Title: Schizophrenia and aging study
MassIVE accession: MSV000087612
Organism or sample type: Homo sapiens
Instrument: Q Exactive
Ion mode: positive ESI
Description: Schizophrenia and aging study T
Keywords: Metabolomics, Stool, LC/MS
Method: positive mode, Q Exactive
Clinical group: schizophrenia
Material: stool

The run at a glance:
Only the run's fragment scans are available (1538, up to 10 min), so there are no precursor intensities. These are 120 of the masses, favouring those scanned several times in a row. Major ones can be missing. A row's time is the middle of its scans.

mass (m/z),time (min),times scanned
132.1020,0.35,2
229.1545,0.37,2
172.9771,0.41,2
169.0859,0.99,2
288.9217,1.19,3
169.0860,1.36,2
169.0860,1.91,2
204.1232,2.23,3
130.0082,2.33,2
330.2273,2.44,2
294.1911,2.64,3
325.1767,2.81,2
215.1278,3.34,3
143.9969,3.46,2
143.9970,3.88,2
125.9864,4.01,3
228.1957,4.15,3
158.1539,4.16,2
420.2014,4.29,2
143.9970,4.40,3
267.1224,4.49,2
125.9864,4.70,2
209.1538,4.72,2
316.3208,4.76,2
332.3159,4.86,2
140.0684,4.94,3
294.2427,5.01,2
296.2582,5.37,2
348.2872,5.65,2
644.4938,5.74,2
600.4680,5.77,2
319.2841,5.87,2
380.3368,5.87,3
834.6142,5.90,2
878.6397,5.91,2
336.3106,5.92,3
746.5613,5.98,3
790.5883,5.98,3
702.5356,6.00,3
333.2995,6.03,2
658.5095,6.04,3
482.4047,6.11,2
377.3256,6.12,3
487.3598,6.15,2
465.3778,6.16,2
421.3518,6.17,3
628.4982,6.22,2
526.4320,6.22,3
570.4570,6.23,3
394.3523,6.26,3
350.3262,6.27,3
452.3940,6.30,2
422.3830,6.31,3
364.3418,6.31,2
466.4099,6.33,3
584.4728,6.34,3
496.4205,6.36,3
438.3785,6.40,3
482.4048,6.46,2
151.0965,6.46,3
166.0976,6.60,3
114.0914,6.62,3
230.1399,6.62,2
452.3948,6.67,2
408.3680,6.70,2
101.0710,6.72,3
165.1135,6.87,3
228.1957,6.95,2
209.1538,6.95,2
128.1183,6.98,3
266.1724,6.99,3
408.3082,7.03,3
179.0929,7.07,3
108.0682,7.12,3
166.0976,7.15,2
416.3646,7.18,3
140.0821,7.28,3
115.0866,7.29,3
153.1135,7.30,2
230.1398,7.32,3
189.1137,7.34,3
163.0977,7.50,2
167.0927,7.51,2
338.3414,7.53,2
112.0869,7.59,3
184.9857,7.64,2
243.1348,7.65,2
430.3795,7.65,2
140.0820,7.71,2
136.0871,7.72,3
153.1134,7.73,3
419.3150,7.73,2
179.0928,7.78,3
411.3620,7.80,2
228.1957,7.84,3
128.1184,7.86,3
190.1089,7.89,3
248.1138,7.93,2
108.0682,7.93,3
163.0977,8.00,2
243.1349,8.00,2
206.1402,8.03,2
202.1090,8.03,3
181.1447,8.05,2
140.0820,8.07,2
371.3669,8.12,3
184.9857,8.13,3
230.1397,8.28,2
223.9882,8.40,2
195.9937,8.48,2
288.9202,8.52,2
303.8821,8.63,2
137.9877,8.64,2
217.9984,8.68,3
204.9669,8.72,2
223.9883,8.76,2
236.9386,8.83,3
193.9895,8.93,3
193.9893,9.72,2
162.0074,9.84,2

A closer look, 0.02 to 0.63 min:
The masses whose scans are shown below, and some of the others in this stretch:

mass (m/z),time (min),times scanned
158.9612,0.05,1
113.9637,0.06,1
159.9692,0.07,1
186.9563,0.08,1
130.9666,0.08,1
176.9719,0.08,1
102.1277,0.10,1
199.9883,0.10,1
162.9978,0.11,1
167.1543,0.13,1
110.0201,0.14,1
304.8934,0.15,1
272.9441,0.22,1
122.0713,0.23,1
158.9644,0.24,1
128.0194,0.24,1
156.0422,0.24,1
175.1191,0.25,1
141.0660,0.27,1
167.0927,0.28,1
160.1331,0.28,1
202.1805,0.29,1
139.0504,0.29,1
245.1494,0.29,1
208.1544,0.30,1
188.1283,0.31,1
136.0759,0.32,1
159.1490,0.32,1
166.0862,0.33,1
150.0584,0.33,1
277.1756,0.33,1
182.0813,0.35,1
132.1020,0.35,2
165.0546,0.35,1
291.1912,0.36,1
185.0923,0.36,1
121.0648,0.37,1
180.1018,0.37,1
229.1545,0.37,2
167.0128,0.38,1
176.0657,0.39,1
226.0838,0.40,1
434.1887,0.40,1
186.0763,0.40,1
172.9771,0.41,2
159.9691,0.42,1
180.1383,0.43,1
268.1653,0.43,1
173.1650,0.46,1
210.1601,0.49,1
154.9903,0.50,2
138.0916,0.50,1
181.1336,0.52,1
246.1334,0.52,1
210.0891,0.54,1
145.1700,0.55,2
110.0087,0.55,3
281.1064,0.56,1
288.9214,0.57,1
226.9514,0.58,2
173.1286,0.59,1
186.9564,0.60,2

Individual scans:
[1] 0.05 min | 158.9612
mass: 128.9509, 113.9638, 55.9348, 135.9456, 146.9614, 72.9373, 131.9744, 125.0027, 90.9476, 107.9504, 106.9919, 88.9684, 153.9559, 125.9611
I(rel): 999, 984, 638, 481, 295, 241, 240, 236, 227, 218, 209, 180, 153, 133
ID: Likely inorganic or metal-containing ion. Estimated probability 0.80.

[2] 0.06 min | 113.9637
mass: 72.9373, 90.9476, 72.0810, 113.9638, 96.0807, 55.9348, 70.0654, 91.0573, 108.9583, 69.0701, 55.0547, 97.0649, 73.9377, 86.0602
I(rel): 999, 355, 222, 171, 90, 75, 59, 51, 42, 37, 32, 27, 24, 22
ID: Reads as iron adduct ion (FeC2H4NO+). This scan alone may not settle the call. Estimated probability 0.95.

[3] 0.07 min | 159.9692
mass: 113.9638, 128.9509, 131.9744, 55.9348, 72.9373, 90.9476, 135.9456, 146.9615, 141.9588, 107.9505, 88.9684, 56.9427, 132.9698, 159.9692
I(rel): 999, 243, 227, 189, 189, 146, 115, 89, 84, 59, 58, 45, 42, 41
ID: Likely inorganic or metal-containing ion. Estimated probability 0.80.

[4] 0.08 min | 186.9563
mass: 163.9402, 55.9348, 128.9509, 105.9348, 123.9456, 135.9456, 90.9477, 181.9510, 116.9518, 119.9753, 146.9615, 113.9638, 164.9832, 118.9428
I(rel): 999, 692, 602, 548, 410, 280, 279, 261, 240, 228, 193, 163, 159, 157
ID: Likely inorganic or metal-containing ion. Estimated probability 0.80.

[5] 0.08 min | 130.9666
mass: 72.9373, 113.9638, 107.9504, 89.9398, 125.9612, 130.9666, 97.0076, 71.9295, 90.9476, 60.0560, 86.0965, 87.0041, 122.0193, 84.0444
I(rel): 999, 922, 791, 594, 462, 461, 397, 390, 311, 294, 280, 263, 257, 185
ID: Reads as iron adduct ion (FeC2H5NO2+). Estimated probability 0.97.

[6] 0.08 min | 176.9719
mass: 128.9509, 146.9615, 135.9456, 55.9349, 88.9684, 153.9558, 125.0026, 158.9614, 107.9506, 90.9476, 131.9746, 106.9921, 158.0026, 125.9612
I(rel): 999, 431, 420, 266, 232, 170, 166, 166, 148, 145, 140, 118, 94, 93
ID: Likely inorganic or metal-containing ion. Estimated probability 0.80.

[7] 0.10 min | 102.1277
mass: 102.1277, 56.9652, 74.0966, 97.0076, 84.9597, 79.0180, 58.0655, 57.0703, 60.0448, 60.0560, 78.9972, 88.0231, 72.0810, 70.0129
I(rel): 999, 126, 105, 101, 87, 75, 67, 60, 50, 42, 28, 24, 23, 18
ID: C6H16N+; most likely C6H15N as [M+H]+. No structure assigned.

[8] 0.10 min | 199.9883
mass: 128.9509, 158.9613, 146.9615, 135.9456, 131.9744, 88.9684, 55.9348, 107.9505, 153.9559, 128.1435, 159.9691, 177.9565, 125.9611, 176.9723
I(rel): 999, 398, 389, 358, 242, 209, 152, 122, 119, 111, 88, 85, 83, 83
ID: Likely inorganic or metal-containing ion. Estimated probability 0.80.

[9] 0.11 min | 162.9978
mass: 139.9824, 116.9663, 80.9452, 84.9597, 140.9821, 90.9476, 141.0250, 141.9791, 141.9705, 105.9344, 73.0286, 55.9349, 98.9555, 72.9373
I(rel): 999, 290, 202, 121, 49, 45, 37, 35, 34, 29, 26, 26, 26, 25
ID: Likely inorganic or metal-containing ion. Estimated probability 0.80.

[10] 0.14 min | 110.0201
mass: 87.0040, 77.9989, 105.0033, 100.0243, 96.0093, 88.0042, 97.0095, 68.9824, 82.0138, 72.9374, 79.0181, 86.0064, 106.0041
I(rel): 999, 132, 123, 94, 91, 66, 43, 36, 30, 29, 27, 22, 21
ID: Likely inorganic or metal-containing ion. Estimated probability 0.91.

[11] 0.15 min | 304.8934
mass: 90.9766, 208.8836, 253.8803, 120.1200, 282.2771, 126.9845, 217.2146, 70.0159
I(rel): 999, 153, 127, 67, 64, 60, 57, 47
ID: Likely inorganic or metal-containing ion. Estimated probability 0.80.

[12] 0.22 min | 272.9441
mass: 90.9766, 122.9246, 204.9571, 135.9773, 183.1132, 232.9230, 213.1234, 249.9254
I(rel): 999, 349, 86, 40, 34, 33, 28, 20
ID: Likely inorganic or metal-containing ion. Estimated probability 0.80.

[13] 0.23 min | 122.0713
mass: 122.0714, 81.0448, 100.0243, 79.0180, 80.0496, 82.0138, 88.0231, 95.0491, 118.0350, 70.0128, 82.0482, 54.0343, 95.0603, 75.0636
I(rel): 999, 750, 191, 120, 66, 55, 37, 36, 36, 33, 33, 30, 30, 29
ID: Ion formula C6H8N3+; adduct and structure open. May be an in-source fragment. Estimated probability 1.00.
Peaks:
- 122.0714 = C6H8N3+ (precursor)
- 95.0603 = C5H7N2+
- 81.0448 = C4H5N2+
- 80.0496 = C5H6N+
- 54.0343 = C3H4N+

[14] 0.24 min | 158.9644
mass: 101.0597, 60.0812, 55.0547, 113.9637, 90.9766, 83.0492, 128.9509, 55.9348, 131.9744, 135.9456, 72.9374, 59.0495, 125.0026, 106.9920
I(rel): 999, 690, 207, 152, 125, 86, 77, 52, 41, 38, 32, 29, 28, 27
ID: Likely salt cluster ion. This scan alone may not settle the call. Estimated probability 0.78.

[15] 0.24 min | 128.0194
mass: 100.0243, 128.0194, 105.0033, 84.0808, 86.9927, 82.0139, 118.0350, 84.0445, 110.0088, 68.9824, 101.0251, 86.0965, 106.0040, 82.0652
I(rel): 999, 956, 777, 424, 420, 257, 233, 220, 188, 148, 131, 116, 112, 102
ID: Reads as magnesium adduct ion (MgC3H6NO3+). Estimated probability 0.86.

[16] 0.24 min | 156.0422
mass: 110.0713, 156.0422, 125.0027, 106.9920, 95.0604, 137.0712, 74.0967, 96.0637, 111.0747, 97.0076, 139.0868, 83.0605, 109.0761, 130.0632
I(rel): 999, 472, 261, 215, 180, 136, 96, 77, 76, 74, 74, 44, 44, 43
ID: Best ion formula, uncertain: C3H11NO4P+. This spectrum alone may not be enough to confirm it. Much of the strong signal is not assigned to this ion.

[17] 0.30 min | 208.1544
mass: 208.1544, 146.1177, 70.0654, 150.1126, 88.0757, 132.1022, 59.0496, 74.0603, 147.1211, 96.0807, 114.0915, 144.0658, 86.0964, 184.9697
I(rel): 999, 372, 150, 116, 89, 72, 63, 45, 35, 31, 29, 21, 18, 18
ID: Ion formula C9H22NO4+; adduct and structure open. Estimated probability 1.00.
Peaks:
- 208.1544 = C9H22NO4+ (precursor)
- 150.1126 = C6H16NO3+
- 146.1177 = C7H16NO2+
- 132.1022 = C6H14NO2+
- 114.0915 = C6H12NO+
- 96.0807 = C6H10N+
- 88.0757 = C4H10NO+
- 86.0964 = C5H12N+
- 74.0603 = C3H8NO+
- 70.0654 = C4H8N+
- 59.0496 = C3H7O+
Structure candidates for C9H22NO4 [M]+, most likely first:
- tris(2-hydroxyethyl)-(2-hydroxypropyl)azanium, CC(O)C[N+](CCO)(CCO)CCO (0.19)
- something else (0.81)

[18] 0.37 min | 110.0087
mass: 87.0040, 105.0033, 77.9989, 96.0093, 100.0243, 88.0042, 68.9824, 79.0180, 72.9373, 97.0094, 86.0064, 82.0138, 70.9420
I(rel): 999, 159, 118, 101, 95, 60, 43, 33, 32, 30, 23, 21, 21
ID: Reads as magnesium adduct ion (MgC3H4NO2+). Estimated probability 0.94.

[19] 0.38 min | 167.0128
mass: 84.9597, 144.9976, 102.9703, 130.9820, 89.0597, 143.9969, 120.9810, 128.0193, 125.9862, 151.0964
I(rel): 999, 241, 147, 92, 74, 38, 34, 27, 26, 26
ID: Likely inorganic or metal-containing ion. Estimated probability 0.80.

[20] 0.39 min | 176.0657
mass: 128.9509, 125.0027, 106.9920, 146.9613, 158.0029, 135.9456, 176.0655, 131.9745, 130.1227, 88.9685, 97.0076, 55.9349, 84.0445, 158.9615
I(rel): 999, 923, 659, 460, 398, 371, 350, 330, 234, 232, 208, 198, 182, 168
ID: No annotation.

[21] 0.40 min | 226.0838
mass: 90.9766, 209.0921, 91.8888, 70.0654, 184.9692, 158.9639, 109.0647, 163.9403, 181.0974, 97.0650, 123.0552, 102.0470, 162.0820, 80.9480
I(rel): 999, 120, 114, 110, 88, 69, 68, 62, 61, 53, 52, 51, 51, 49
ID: Best ion formula, uncertain: C12H13NNaO2+. This ion alone may not settle the call. Much of the strong signal is not assigned to this ion.

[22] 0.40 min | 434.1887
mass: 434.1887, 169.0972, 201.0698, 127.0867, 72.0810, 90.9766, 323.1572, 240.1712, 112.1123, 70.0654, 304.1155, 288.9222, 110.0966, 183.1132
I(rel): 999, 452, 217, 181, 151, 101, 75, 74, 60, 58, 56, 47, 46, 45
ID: Best ion formula, uncertain: C17H32N5O4S2+. Estimated probability 0.64.
Peaks:
- 434.1887 = C17H32N5O4S2+ (precursor)
- 323.1572 = C12H27N4O2S2+
- 304.1155 = C12H22N3O2S2+
- 240.1712 = C12H22N3O2+
- 183.1132 = C9H15N2O2+
- 169.0972 = C8H13N2O2+
- 127.0867 = C6H11N2O+
- 112.1123 = C7H14N+
- 110.0966 = C7H12N+
- 72.0810 = C4H10N+
- 70.0654 = C4H8N+

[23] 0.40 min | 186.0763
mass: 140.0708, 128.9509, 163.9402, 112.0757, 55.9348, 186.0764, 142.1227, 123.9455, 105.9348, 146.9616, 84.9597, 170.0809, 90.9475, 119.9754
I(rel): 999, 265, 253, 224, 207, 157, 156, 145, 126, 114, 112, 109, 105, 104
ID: Ion formula C8H12NO4+; adduct and structure open. This scan alone may not settle the call. Much of the strong signal is not assigned to this ion.

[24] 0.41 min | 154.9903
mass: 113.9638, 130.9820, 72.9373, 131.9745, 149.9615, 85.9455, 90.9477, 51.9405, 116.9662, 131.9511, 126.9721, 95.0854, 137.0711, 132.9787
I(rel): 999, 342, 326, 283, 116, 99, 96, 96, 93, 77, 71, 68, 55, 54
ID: Likely inorganic or metal-containing ion. Estimated probability 0.80.

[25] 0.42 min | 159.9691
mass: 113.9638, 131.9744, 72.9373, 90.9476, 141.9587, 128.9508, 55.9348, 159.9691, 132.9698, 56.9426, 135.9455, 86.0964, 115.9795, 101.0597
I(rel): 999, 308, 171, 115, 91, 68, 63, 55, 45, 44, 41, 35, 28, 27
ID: Likely inorganic or metal-containing ion. Estimated probability 0.80.

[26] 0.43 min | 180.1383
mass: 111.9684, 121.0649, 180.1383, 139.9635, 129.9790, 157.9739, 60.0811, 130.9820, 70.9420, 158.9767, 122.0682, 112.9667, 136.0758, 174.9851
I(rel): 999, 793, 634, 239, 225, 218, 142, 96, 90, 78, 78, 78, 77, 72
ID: C11H18NO+; most likely C11H18NO as [M]+. No structure assigned.

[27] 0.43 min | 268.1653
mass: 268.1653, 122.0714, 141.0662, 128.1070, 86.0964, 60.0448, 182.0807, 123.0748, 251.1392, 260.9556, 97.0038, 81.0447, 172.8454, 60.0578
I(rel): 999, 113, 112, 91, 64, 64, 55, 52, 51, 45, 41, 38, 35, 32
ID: C13H22N3O3+; most likely C13H21N3O3 as [M+H]+. No structure assigned. Estimated probability 0.72.
Peaks:
- 268.1653 = C13H22N3O3+ (precursor)
- 251.1392 = C13H19N2O3+
- 182.0807 = C9H12NO3+
- 141.0662 = C6H9N2O2+
- 128.1070 = C7H14NO+
- 122.0714 = C6H8N3+
- 97.0038 = C3HN2O2+
- 86.0964 = C5H12N+
- 81.0447 = C4H5N2+
- 60.0448 = C2H6NO+

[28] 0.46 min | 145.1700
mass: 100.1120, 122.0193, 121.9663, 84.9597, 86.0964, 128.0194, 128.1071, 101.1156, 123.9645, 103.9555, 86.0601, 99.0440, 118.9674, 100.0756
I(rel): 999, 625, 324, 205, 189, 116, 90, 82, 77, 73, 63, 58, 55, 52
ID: C8H21N2+; most likely C8H20N2 as [M+H]+. No structure assigned. Much of the strong signal is not assigned to this ion.

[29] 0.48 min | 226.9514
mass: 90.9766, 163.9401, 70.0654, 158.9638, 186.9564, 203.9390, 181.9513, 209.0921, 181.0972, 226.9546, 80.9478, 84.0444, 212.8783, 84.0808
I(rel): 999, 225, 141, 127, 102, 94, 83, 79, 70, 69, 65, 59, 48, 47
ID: Likely salt cluster ion. Estimated probability 0.65.

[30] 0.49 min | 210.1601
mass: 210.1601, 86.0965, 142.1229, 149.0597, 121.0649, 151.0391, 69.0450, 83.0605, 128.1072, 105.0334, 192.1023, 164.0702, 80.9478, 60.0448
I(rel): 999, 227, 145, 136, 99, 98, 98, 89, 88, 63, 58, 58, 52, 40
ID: Best ion formula, uncertain: C11H20N3O+. Estimated probability 0.59.
Peaks:
- 210.1601 = C11H20N3O+ (precursor)
- 142.1229 = C8H16NO+
- 128.1072 = C7H14NO+
- 121.0649 = C8H9O+
- 105.0334 = C7H5O+
- 86.0965 = C5H12N+
- 83.0605 = C4H7N2+
- 69.0450 = C3H5N2+
- 60.0448 = C2H6NO+
Structure candidates for C11H19N3O [M+H]+, most likely first:
- N-(5-imidazol-1-ylpentyl)propanamide, CCC(=O)NCCCCCn1ccnc1 (0.12)
- something else (0.88)

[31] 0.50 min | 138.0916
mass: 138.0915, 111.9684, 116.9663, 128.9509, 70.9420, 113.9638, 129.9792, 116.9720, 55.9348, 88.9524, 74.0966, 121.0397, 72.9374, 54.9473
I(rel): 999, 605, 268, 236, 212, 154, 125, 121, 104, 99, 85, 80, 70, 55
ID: Ion formula C8H12NO+; adduct and structure open. This scan alone may not settle the call. Much of the strong signal is not assigned to this ion.

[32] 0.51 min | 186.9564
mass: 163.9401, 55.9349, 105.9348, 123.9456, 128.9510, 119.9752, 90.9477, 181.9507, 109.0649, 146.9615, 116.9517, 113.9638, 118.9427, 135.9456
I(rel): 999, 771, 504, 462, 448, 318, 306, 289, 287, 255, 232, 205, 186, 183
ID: Likely inorganic or metal-containing ion. Estimated probability 0.80.

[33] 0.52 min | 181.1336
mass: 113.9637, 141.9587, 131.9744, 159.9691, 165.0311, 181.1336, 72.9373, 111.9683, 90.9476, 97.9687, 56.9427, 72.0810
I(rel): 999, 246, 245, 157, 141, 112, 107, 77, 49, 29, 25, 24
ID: Ion formula C10H17N2O+; adduct and structure open. This ion alone may not settle the call. Much of the strong signal is not assigned to this ion.

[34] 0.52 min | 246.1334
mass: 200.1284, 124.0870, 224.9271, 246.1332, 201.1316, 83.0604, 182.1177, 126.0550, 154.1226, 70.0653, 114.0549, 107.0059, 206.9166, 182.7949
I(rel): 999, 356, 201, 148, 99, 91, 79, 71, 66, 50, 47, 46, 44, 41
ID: C11H20NO5+; most likely C11H19NO5 as [M+H]+. No structure assigned. Estimated probability 0.72.
Peaks:
- 246.1332 = C11H20NO5+ (precursor)
- 200.1284 = C10H18NO3+
- 182.1177 = C10H16NO2+
- 154.1226 = C9H16NO+
- 126.0550 = C6H8NO2+
- 114.0549 = C5H8NO2+
- 70.0653 = C4H8N+

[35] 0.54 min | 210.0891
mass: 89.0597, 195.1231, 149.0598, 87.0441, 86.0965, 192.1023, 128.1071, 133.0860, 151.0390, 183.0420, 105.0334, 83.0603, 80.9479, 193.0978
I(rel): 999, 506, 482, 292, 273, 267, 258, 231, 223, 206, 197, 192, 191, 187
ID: Best ion formula, uncertain: C12H13NNaO+. This ion alone may not settle the call.

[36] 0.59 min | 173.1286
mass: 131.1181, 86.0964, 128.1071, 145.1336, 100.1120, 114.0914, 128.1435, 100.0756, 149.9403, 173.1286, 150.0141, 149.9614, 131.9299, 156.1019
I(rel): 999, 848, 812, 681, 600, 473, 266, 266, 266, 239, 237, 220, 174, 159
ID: C8H17N2O2+; most likely C8H16N2O2 as [M+H]+. No structure assigned. Estimated probability 0.97.
Peaks:
- 173.1286 = C8H17N2O2+ (precursor)
- 156.1019 = C8H14NO2+
- 145.1336 = C7H17N2O+
- 131.1181 = C6H15N2O+
- 128.1071 = C7H14NO+
- 114.0914 = C6H12NO+
- 100.1120 = C6H14N+
- 100.0756 = C5H10NO+
- 86.0964 = C5H12N+
Structure candidates for C8H16N2O2 [M+H]+, most likely first:
- N-(5-formamidopentyl)acetamide, CC(=O)NCCCCCNC=O (in silico) (0.13)
- something else (0.87)

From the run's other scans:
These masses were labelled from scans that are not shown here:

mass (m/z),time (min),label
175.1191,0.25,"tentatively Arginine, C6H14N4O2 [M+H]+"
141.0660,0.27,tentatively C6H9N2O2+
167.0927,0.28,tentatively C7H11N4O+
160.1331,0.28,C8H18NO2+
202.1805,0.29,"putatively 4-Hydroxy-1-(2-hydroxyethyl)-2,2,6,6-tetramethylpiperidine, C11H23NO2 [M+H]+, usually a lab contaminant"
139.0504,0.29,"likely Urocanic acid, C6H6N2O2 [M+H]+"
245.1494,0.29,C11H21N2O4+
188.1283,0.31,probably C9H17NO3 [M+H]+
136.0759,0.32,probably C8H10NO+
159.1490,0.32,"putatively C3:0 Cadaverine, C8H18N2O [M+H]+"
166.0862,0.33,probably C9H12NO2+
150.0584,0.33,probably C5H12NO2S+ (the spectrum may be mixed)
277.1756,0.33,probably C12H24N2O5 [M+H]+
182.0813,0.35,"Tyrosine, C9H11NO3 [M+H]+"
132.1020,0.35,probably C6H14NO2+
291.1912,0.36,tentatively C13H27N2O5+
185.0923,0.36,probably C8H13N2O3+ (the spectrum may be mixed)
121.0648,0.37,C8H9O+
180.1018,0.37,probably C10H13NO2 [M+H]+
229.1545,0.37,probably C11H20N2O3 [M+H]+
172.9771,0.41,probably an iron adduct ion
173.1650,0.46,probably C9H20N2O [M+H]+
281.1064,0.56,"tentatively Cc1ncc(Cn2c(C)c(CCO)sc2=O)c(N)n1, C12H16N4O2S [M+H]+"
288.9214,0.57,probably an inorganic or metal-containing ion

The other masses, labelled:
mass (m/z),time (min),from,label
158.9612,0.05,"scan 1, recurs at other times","probably an inorganic or metal-containing ion (perhaps background, or a peak's tail)"
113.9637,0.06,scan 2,probably an iron adduct ion
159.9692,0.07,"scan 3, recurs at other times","probably an inorganic or metal-containing ion (perhaps background, or a peak's tail)"
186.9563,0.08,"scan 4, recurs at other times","probably an inorganic or metal-containing ion (perhaps background, or a peak's tail)"
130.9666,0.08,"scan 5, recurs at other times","probably an iron adduct ion (perhaps background, or a peak's tail)"
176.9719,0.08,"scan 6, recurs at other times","probably an inorganic or metal-containing ion (perhaps background, or a peak's tail)"
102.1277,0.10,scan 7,probably C6H15N [M+H]+
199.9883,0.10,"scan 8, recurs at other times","probably an inorganic or metal-containing ion (perhaps background, or a peak's tail)"
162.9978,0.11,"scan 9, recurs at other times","probably an inorganic or metal-containing ion (perhaps background, or a peak's tail)"
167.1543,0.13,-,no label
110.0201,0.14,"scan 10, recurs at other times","probably an inorganic or metal-containing ion (perhaps background, or a peak's tail)"
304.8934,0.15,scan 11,probably an inorganic or metal-containing ion
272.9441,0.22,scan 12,probably an inorganic or metal-containing ion
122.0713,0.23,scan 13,C6H8N3+
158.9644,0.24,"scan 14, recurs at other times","probably a salt cluster ion (perhaps background, or a peak's tail)"
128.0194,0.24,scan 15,probably a magnesium adduct ion
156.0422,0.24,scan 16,tentatively C3H11NO4P+ (the spectrum may be mixed)
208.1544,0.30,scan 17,C9H22NO4+
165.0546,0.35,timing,probably [M+H-NH3]+ of the molecule that gives 182.0813 (Tyrosine)
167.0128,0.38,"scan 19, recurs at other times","probably an inorganic or metal-containing ion (perhaps background, or a peak's tail)"
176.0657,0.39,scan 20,no label
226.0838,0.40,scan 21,tentatively C12H13NNaO2+ (the spectrum may be mixed)
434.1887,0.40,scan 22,tentatively C17H32N5O4S2+
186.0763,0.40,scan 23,probably C8H12NO4+ (the spectrum may be mixed)
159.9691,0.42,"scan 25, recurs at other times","probably an inorganic or metal-containing ion (perhaps background, or a peak's tail)"
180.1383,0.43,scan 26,probably C11H18NO [M]+
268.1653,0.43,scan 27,probably C13H21N3O3 [M+H]+
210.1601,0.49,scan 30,tentatively C11H20N3O+
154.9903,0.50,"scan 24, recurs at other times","probably an inorganic or metal-containing ion (perhaps background, or a peak's tail)"
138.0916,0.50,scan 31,probably C8H12NO+ (the spectrum may be mixed)
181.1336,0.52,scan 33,probably C10H17N2O+ (the spectrum may be mixed)
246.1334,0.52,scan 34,probably C11H19NO5 [M+H]+
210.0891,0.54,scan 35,tentatively C12H13NNaO+
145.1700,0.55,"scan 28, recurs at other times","probably C8H20N2 [M+H]+ (the spectrum may be mixed) (perhaps background, or a peak's tail)"
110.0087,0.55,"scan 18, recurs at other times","probably a magnesium adduct ion (perhaps background, or a peak's tail)"
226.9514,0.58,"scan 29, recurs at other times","probably a salt cluster ion (perhaps background, or a peak's tail)"
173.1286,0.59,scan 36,probably C8H16N2O2 [M+H]+
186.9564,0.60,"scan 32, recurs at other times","probably an inorganic or metal-containing ion (perhaps background, or a peak's tail)"

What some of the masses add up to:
- At 0.35 min, 2 masses probably come from one molecule, Tyrosine (C9H11NO3): 182.0813 [M+H]+ and 165.0546 [M+H-NH3]+.